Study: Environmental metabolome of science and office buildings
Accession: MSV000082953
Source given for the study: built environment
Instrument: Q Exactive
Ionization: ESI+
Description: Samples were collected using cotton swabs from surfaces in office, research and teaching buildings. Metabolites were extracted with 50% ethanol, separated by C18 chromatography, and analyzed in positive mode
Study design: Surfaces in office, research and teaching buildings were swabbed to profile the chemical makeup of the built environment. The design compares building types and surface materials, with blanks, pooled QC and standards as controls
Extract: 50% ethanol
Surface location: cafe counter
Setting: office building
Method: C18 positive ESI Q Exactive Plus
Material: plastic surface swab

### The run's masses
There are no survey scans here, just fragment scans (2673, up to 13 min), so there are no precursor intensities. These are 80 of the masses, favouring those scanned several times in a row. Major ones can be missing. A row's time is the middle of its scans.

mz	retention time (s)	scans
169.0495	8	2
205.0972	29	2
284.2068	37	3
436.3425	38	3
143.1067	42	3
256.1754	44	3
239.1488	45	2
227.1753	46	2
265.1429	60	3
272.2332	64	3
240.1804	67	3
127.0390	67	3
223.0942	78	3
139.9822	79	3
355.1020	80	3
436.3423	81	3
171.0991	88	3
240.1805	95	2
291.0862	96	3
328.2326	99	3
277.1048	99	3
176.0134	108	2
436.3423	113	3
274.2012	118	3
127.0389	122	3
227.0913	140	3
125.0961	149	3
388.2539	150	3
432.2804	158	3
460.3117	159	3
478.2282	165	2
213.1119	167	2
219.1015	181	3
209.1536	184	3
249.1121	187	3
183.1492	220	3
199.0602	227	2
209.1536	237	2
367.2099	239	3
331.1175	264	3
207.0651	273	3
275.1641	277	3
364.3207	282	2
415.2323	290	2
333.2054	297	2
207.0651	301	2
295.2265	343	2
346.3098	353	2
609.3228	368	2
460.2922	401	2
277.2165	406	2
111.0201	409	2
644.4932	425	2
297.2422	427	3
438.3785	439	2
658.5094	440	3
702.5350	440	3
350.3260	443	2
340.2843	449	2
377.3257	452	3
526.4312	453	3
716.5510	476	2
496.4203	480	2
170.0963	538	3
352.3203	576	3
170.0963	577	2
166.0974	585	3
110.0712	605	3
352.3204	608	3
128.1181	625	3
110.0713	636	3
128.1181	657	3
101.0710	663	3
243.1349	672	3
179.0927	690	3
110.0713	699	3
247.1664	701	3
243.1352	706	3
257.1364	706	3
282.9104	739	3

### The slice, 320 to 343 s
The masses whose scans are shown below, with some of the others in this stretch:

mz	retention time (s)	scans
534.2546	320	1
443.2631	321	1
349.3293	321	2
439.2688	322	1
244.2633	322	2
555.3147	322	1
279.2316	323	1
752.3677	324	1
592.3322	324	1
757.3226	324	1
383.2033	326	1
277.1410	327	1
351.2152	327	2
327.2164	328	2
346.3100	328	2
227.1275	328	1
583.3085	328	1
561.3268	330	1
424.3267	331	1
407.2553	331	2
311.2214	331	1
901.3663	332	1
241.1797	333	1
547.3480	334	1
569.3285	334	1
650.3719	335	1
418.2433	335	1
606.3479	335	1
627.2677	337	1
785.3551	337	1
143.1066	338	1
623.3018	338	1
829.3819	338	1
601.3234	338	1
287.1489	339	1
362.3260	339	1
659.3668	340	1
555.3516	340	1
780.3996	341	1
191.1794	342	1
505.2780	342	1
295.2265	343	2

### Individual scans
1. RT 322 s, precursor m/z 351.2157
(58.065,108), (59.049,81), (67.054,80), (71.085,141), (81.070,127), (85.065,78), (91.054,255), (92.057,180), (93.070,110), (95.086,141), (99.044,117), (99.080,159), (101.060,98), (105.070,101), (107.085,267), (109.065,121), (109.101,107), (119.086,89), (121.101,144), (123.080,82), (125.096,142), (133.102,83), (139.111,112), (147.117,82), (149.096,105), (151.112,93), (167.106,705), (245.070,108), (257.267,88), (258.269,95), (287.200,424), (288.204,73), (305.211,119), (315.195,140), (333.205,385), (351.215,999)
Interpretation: Composition C20H31O5+; not identified further.
Assigned peaks:
  59.049: C3H7O+
  67.054: C5H7+
  71.085: C5H11+
  81.070: C6H9+
  85.065: C5H9O+
  91.054: C7H7+
  93.070: C7H9+
  95.086: C7H11+
  99.044: C5H7O2+
  99.080: C6H11O+
  101.060: C5H9O2+
  105.070: C8H9+
  107.085: C8H11+
  109.065: C7H9O+
  109.101: C8H13+
  119.086: C9H11+
  121.101: C9H13+
  123.080: C8H11O+
  125.096: C8H13O+
  133.102: C10H13+
  139.111: C9H15O+
  147.117: C11H15+
  149.096: C10H13O+
  151.112: C10H15O+
  167.106: C10H15O2+ (loss of C10H16O3)
  287.200: C19H27O2+ (loss of CH2O2 + H2O)
  305.211: C19H29O3+ (loss of CH2O2)
  315.195: C20H27O3+ (loss of 2 H2O)
  333.205: C20H29O4+ (loss of H2O)
  351.215: precursor

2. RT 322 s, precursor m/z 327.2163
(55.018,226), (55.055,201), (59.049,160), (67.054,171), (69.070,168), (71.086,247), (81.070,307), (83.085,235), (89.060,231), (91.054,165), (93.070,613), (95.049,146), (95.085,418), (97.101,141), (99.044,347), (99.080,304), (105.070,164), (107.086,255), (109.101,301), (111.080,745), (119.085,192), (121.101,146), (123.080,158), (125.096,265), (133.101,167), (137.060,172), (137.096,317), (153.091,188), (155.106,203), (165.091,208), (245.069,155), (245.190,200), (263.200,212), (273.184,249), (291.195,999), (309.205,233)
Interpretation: C18H31O5+; most likely C18H30O5 as [M+H]+. No structure assigned.
Assigned peaks:
  55.018: C3H3O+
  55.055: C4H7+
  59.049: C3H7O+
  67.054: C5H7+
  69.070: C5H9+
  71.086: C5H11+
  81.070: C6H9+
  83.085: C6H11+
  91.054: C7H7+
  93.070: C7H9+
  95.049: C6H7O+
  95.085: C7H11+
  97.101: C7H13+
  99.044: C5H7O2+
  99.080: C6H11O+
  105.070: C8H9+
  107.086: C8H11+
  109.101: C8H13+
  111.080: C7H11O+
  119.085: C9H11+
  121.101: C9H13+
  123.080: C8H11O+
  125.096: C8H13O+
  133.101: C10H13+ (loss of C8H18O5)
  137.060: C8H9O2+ (loss of C10H22O3)
  137.096: C9H13O+ (loss of C9H18O4)
  153.091: C9H13O2+ (loss of C9H18O3)
  155.106: C9H15O2+ (loss of C9H16O3)
  165.091: C10H13O2+ (loss of C8H18O3)
  245.190: C17H25O+
  263.200: C17H27O2+ (loss of CH2O2 + H2O)
  273.184: C18H25O2+ (loss of 3 H2O)
  291.195: C18H27O3+ (loss of 2 H2O)

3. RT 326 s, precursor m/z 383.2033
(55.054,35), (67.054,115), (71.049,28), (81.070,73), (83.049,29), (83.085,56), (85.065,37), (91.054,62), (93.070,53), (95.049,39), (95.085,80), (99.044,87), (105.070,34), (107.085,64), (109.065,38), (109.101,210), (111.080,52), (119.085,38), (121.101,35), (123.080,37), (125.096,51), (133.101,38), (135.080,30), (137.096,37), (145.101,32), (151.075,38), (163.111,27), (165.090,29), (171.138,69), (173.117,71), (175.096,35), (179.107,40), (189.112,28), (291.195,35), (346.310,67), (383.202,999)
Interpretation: Ion formula probably C18H32NaO7+. This ion alone may not settle the call.
Assigned peaks:
  55.054: C4H7+
  67.054: C5H7+
  71.049: C4H7O+
  81.070: C6H9+
  83.049: C5H7O+
  83.085: C6H11+
  85.065: C5H9O+
  91.054: C7H7+
  93.070: C7H9+
  95.049: C6H7O+
  95.085: C7H11+
  99.044: C5H7O2+
  105.070: C8H9+
  107.085: C8H11+
  109.065: C7H9O+
  109.101: C8H13+
  111.080: C7H11O+
  119.085: C9H11+
  121.101: C9H13+
  123.080: C8H11O+
  125.096: C8H13O+
  133.101: C10H13+
  135.080: C9H11O+
  137.096: C9H13O+
  145.101: C11H13+
  151.075: C9H11O2+
  163.111: C11H15O+
  165.090: C10H13O2+
  171.138: C10H19O2+
  173.117: C9H17O3+
  175.096: C8H15O4+
  179.107: C11H15O2+
  189.112: C9H17O4+ (loss of C9H15NaO3)
  291.195: C18H27O3+
  383.202: precursor

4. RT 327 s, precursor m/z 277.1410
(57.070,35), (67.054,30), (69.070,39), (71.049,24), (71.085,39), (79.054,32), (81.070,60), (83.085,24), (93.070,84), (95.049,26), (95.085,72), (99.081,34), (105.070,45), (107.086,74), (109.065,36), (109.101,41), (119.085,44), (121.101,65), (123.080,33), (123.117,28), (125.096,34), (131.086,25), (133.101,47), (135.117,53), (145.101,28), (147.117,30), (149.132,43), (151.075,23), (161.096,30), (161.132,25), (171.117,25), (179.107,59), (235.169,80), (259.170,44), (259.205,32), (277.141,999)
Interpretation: C14H22NaO4+; most likely C14H22O4 as [M+Na]+. No structure assigned.
Assigned peaks:
  57.070: C4H9+
  67.054: C5H7+
  69.070: C5H9+
  71.049: C4H7O+
  71.085: C5H11+
  79.054: C6H7+ (loss of C8H15NaO4)
  81.070: C6H9+ (loss of C8H13NaO4)
  83.085: C6H11+ (loss of C8H11NaO4)
  93.070: C7H9+ (loss of C7H13NaO4)
  95.049: C6H7O+ (loss of C8H15NaO3)
  95.085: C7H11+ (loss of C7H11NaO4)
  99.081: C6H11O+ (loss of C8H11NaO3)
  105.070: C8H9+ (loss of C6H13NaO4)
  107.086: C8H11+ (loss of C6H11NaO4)
  109.065: C7H9O+ (loss of C7H13NaO3)
  109.101: C8H13+ (loss of C6H9NaO4)
  119.085: C9H11+ (loss of C5H11NaO4)
  121.101: C9H13+ (loss of C5H9NaO4)
  123.080: C8H11O+ (loss of C6H11NaO3)
  123.117: C9H15+ (loss of C5H7NaO4)
  125.096: C8H13O+ (loss of C6H9NaO3)
  131.086: C10H11+
  133.101: C10H13+ (loss of C4H9NaO4)
  135.117: C10H15+ (loss of C4H7NaO4)
  145.101: C11H13+
  147.117: C11H15+ (loss of C3H7NaO4)
  149.132: C11H17+ (loss of C3H5NaO4)
  151.075: C9H11O2+ (loss of C5H11NaO2)
  161.096: C11H13O+
  161.132: C12H17+ (loss of C2H5NaO4)
  171.117: C13H15+
  179.107: C11H15O2+ (loss of C3H7NaO2)
  277.141: precursor

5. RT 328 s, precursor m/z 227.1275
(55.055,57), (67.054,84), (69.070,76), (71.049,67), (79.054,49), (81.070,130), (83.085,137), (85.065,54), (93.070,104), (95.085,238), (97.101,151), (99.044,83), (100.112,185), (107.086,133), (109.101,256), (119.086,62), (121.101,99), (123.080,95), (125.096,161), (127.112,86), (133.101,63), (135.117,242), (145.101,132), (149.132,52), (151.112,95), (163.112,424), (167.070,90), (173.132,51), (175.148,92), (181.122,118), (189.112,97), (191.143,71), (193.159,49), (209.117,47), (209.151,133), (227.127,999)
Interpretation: Composition C12H19O4+; not identified further.
Assigned peaks:
  55.055: C4H7+ (loss of C8H12O4)
  67.054: C5H7+ (loss of C7H12O4)
  69.070: C5H9+ (loss of C7H10O4)
  71.049: C4H7O+ (loss of C8H12O3)
  79.054: C6H7+ (loss of C6H12O4)
  81.070: C6H9+ (loss of C6H10O4)
  83.085: C6H11+ (loss of C6H8O4)
  85.065: C5H9O+ (loss of C7H10O3)
  93.070: C7H9+ (loss of C5H10O4)
  95.085: C7H11+ (loss of C5H8O4)
  97.101: C7H13+ (loss of C5H6O4)
  99.044: C5H7O2+ (loss of C7H12O2)
  107.086: C8H11+ (loss of C4H8O4)
  109.101: C8H13+ (loss of C4H6O4)
  119.086: C9H11+ (loss of C3H8O4)
  121.101: C9H13+ (loss of C3H6O4)
  123.080: C8H11O+ (loss of C4H8O3)
  125.096: C8H13O+ (loss of C4H6O3)
  127.112: C8H15O+ (loss of C4H4O3)
  133.101: C10H13+ (loss of C2H6O4)
  135.117: C10H15+ (loss of C2H4O4)
  145.101: C11H13+
  149.132: C11H17+ (loss of CH2O4)
  151.112: C10H15O+ (loss of C2H4O3)
  163.112: C11H15O+ (loss of CH2O2 + H2O)
  167.070: C9H11O3+ (loss of C3H8O)
  181.122: C11H17O2+ (loss of CH2O2)
  189.112: C9H17O4+ (loss of C3H2)
  209.117: C12H17O3+ (loss of H2O)
  227.127: precursor

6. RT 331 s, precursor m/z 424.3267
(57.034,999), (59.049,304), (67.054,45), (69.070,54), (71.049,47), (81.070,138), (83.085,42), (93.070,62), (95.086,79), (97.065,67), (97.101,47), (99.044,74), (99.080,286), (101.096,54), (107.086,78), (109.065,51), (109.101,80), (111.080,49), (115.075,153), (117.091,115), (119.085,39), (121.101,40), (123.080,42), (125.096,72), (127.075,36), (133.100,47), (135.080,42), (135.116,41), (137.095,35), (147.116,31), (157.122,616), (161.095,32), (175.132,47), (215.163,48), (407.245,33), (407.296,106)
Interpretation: C21H46NO7+; most likely C21H42O7 as [M+NH4]+. No structure assigned.
Candidates for C21H42O7 [M+NH4]+, with the chance of each:
  0.43 C=CCOCC(C)OCC(C)OCC(C)OCC(C)OCC(C)OCC(C)O
  0.08 1,5,9,13,17,21,25-heptaoxacyclooctacosane, C1COCCCOCCCOCCCOCCCOCCCOCCCOC1
  0.49 other
Assigned peaks:
  57.034: C3H5O+
  59.049: C3H7O+
  67.054: C5H7+
  69.070: C5H9+
  71.049: C4H7O+
  81.070: C6H9+
  83.085: C6H11+
  93.070: C7H9+
  95.086: C7H11+
  97.065: C6H9O+
  97.101: C7H13+
  99.044: C5H7O2+
  99.080: C6H11O+
  101.096: C6H13O+
  107.086: C8H11+
  109.065: C7H9O+
  109.101: C8H13+
  111.080: C7H11O+
  115.075: C6H11O2+
  117.091: C6H13O2+
  121.101: C9H13+
  123.080: C8H11O+
  125.096: C8H13O+
  133.100: C10H13+
  135.080: C9H11O+
  135.116: C10H15+
  157.122: C9H17O2+
  175.132: C9H19O3+

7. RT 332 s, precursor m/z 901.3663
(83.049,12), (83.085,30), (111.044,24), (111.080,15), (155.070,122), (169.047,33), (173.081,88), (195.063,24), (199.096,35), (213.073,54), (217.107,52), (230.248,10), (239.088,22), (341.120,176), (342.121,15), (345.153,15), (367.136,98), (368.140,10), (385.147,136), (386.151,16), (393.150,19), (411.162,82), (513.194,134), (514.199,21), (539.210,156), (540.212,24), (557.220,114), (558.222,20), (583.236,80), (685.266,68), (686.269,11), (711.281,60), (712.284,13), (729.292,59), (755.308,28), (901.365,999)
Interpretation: Precursor loses C6H10O4 to 755.308. Small ions: 173.081 C8H13O4+, 155.070 C8H11O3+, 111.080 C7H11O+, 111.044 C6H7O2+, 83.085 C6H11+, 83.049 C5H7O+.

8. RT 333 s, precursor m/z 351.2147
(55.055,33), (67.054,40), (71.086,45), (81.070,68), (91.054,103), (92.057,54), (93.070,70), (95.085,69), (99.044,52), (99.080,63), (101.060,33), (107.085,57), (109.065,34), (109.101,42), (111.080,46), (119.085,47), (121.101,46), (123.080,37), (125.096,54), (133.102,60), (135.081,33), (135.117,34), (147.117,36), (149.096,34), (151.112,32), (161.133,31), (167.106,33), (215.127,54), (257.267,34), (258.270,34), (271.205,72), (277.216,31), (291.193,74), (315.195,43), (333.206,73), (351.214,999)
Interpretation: Ion formula probably C18H32NaO5+. This ion alone may not settle the call.
Assigned peaks:
  55.055: C4H7+
  67.054: C5H7+
  71.086: C5H11+
  81.070: C6H9+
  91.054: C7H7+
  93.070: C7H9+
  95.085: C7H11+
  99.044: C5H7O2+
  99.080: C6H11O+
  101.060: C5H9O2+
  107.085: C8H11+
  109.065: C7H9O+
  109.101: C8H13+
  111.080: C7H11O+
  119.085: C9H11+
  121.101: C9H13+
  123.080: C8H11O+
  125.096: C8H13O+
  133.102: C10H13+
  135.081: C9H11O+
  135.117: C10H15+
  147.117: C11H15+
  149.096: C10H13O+
  151.112: C10H15O+
  161.133: C12H17+
  167.106: C10H15O2+ (loss of C8H17NaO3)
  215.127: C11H19O4+ (loss of C7H13NaO)
  277.216: C18H29O2+
  291.193: C16H28NaO3+ (loss of C2H4O2)
  351.214: precursor

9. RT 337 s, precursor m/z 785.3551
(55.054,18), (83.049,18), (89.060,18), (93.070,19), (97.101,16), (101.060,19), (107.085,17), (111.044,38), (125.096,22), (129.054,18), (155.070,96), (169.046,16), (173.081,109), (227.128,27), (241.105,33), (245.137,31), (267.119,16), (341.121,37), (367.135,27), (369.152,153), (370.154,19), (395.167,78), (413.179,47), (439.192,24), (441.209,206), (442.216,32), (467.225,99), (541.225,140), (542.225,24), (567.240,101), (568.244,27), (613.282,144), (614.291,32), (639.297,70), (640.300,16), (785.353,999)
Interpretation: C36H58NaO17+; most likely C36H58O17 as [M+Na]+. No structure assigned. This ion alone may not settle the call.
Assigned peaks:
  55.054: C4H7+
  83.049: C5H7O+
  89.060: C4H9O2+
  93.070: C7H9+
  97.101: C7H13+
  101.060: C5H9O2+
  107.085: C8H11+
  111.044: C6H7O2+
  125.096: C8H13O+
  129.054: C6H9O3+
  155.070: C8H11O3+
  169.046: C6H10NaO4+
  173.081: C8H13O4+
  227.128: C12H19O4+
  241.105: C10H18NaO5+
  245.137: C12H21O5+
  267.119: C12H20NaO5+
  341.121: C14H22NaO8+
  367.135: C16H24NaO8+
  369.152: C16H26NaO8+
  395.167: C18H28NaO8+
  413.179: C18H30NaO9+
  439.192: C20H32NaO9+
  441.209: C20H34NaO9+
  467.225: C22H36NaO9+
  541.225: C24H38NaO12+
  567.240: C26H40NaO12+
  613.282: C28H46NaO13+ (loss of C8H12O4)
  639.297: C30H48NaO13+ (loss of C6H10O4)
  785.353: precursor

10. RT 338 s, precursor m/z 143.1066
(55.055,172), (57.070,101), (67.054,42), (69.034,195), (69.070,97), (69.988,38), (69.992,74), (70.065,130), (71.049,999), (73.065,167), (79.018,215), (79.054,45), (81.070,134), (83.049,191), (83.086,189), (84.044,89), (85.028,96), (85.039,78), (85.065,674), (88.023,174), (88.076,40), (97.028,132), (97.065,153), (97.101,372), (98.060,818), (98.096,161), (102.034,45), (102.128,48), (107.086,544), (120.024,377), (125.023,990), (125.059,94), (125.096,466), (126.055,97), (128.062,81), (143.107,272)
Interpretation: Precursor loses H2O to 125.096, 2 H2O to 107.086, CH2O2 to 97.101, C2H4O2 to 83.086. Small ions: 125.096 C8H13O+, 98.096 C6H12N+, 98.060 C5H8NO+, 97.101 C7H13+, 97.065 C6H9O+, 85.065 C5H9O+, 85.039 C3H5N2O+, 85.028 C4H5O2+, 84.044 C4H6NO+, 83.086 C6H11+, 83.049 C5H7O+, 81.070 C6H9+, 73.065 C4H9O+, 71.049 C4H7O+, 70.065 C4H8N+, 69.070 C5H9+, 69.034 C4H5O+, 57.070 C4H9+, 55.055 C4H7+.

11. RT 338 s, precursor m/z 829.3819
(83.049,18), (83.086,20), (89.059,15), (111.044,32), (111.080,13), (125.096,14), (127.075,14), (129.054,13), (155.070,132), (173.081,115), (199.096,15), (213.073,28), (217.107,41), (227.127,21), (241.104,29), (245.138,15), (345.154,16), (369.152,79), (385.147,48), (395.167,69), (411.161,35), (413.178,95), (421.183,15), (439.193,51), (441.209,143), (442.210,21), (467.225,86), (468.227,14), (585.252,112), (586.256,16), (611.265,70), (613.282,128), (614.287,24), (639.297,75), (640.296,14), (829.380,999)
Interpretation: Small ions: 173.081 C8H13O4+, 155.070 C8H11O3+, 129.054 C6H9O3+, 127.075 C7H11O2+, 125.096 C8H13O+, 111.080 C7H11O+, 111.044 C6H7O2+, 89.059 C4H9O2+, 83.086 C6H11+, 83.049 C5H7O+.

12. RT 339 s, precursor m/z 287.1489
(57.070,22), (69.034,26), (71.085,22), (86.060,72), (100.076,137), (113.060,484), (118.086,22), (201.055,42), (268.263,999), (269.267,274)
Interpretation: Ion formula probably C14H23O6+. Some main peaks are unassigned, so the spectrum may be mixed.

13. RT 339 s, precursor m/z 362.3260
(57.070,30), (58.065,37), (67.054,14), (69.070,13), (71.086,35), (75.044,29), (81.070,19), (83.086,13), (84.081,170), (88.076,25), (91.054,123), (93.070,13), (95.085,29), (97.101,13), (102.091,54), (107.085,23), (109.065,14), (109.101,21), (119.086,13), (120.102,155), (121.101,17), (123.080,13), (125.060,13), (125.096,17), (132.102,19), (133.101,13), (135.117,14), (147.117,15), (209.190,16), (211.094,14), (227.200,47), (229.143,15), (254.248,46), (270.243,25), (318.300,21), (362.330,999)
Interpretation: Tentative formulas, best first: C20H44NO4+ 0.69. Assuming C20H44NO4+: assigned ions: 318.300 C18H40NO3+, 147.117 C11H15+, 135.117 C10H15+, 133.101 C10H13+, 125.096 C8H13O+, 125.060 C7H9O2+, 123.080 C8H11O+, 121.101 C9H13+, 119.086 C9H11+, 109.101 C8H13+, 109.065 C7H9O+, 107.085 C8H11+, 97.101 C7H13+, 95.085 C7H11+, 93.070 C7H9+, 91.054 C7H7+, 83.086 C6H11+, 81.070 C6H9+, 75.044 C3H7O2+, 71.086 C5H11+, 69.070 C5H9+, 67.054 C5H7+, 57.070 C4H9+.

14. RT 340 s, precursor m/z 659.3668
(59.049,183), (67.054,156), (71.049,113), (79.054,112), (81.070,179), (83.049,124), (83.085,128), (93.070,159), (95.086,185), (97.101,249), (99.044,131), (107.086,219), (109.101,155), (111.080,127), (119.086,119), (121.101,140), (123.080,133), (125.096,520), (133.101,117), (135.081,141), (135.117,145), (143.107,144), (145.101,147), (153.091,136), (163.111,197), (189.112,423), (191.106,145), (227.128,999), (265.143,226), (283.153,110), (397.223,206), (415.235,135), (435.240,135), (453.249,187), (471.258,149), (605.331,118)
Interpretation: Small ions: 163.111 C11H15O+, 153.091 C9H13O2+, 145.101 C11H13+, 143.107 C8H15O2+, 135.117 C10H15+, 135.081 C9H11O+, 133.101 C10H13+, 125.096 C8H13O+, 123.080 C8H11O+, 121.101 C9H13+, 119.086 C9H11+, 111.080 C7H11O+, 109.101 C8H13+, 107.086 C8H11+, 99.044 C5H7O2+, 97.101 C7H13+, 95.086 C7H11+, 93.070 C7H9+, 83.085 C6H11+, 83.049 C5H7O+, 81.070 C6H9+, 79.054 C6H7+, 71.049 C4H7O+, 67.054 C5H7+, 59.049 C3H7O+. Tentative formulas, best first: C32H56N2O10P+ 0.36.

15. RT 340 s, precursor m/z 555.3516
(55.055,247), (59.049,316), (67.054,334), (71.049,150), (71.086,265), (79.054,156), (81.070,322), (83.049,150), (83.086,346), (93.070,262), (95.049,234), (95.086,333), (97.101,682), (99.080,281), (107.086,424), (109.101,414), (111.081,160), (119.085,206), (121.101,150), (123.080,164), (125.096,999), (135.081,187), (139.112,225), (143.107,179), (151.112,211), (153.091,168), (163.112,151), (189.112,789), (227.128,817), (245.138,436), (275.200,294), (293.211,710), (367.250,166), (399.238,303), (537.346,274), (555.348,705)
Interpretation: Small ions: 163.112 C11H15O+, 151.112 C10H15O+, 143.107 C8H15O2+, 139.112 C9H15O+, 135.081 C9H11O+, 125.096 C8H13O+, 123.080 C8H11O+, 121.101 C9H13+, 119.085 C9H11+, 111.081 C7H11O+, 109.101 C8H13+, 107.086 C8H11+, 99.080 C6H11O+, 97.101 C7H13+, 95.086 C7H11+, 95.049 C6H7O+, 93.070 C7H9+, 83.086 C6H11+, 83.049 C5H7O+, 81.070 C6H9+, 79.054 C6H7+, 71.086 C5H11+, 71.049 C4H7O+, 67.054 C5H7+, 59.049 C3H7O+, 55.055 C4H7+. Tentative formulas, best first: C30H51O9+ 0.41.

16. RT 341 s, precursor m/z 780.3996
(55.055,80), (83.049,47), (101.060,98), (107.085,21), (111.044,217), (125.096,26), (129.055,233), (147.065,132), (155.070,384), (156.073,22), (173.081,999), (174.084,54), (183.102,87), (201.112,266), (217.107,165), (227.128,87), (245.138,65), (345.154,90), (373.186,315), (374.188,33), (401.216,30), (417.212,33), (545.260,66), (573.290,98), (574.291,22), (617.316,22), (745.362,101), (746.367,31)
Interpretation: Comes out with scan 9, and together they fit one molecule, C36H58O17, as [M+Na]+ there and [M+NH4]+ here. That would make the ion C36H62NO17+.
Assigned peaks:
  55.055: C4H7+
  83.049: C5H7O+
  101.060: C5H9O2+
  111.044: C6H7O2+
  129.055: C6H9O3+
  147.065: C6H11O4+
  155.070: C8H11O3+
  173.081: C8H13O4+
  183.102: C10H15O3+
  201.112: C10H17O4+
  217.107: C10H17O5+
  227.128: C12H19O4+
  245.138: C12H21O5+
  345.154: C16H25O8+
  373.186: C18H29O8+
  545.260: C26H41O12+
  573.290: C28H45O12+
  745.362: C36H57O16+ (loss of H2O + NH3)

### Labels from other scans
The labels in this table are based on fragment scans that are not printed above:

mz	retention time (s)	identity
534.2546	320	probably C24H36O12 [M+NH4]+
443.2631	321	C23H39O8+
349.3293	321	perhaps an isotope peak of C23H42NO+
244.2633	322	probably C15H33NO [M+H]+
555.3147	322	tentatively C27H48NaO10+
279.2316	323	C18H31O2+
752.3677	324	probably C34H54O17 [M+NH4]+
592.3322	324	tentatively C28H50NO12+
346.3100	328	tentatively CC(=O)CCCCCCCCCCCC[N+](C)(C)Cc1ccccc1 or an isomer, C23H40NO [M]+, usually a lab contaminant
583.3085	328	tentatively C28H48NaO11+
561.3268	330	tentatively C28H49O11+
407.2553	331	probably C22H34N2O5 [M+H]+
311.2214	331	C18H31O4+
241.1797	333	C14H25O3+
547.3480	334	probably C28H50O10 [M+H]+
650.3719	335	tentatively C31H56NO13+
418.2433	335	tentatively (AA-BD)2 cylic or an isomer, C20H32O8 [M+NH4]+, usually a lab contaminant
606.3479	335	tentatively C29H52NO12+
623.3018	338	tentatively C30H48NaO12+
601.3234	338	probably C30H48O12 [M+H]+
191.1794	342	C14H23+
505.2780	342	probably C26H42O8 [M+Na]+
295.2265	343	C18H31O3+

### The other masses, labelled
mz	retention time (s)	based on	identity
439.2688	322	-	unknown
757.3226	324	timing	probably [M+Na]+ of the molecule that gives 752.3677 (C34H54O17)
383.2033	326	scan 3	tentatively C18H32NaO7+
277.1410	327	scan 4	probably C14H22O4 [M+Na]+
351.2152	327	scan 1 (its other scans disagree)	C20H31O5+
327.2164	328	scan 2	probably C18H30O5 [M+H]+
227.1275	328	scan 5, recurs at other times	C12H19O4+ (perhaps background, or a peak's tail)
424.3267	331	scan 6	probably C21H42O7 [M+NH4]+
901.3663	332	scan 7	unknown
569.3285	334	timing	probably [M+Na]+ of the molecule that gives 547.3480 (C28H50O10)
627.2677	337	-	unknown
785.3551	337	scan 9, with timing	probably [M+Na]+ of the molecule that gives 780.3996 (C36H58O17)
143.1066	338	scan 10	unknown
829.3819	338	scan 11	unknown
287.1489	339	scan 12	tentatively C14H23O6+ (the spectrum may be mixed)
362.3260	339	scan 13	unknown
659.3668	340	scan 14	unknown
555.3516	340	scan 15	unknown
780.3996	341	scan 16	probably C36H58O17 [M+NH4]+

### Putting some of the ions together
- At 324 s, 2 masses probably come from one molecule, C34H54O17: 752.3677 [M+NH4]+ and 757.3226 [M+Na]+.
- At 334 s, 2 masses probably come from one molecule, C28H50O10: 547.3480 [M+H]+ and 569.3285 [M+Na]+.
- At 341 s, 2 masses probably come from one molecule, C36H58O17: 780.3996 [M+NH4]+ and 785.3551 [M+Na]+.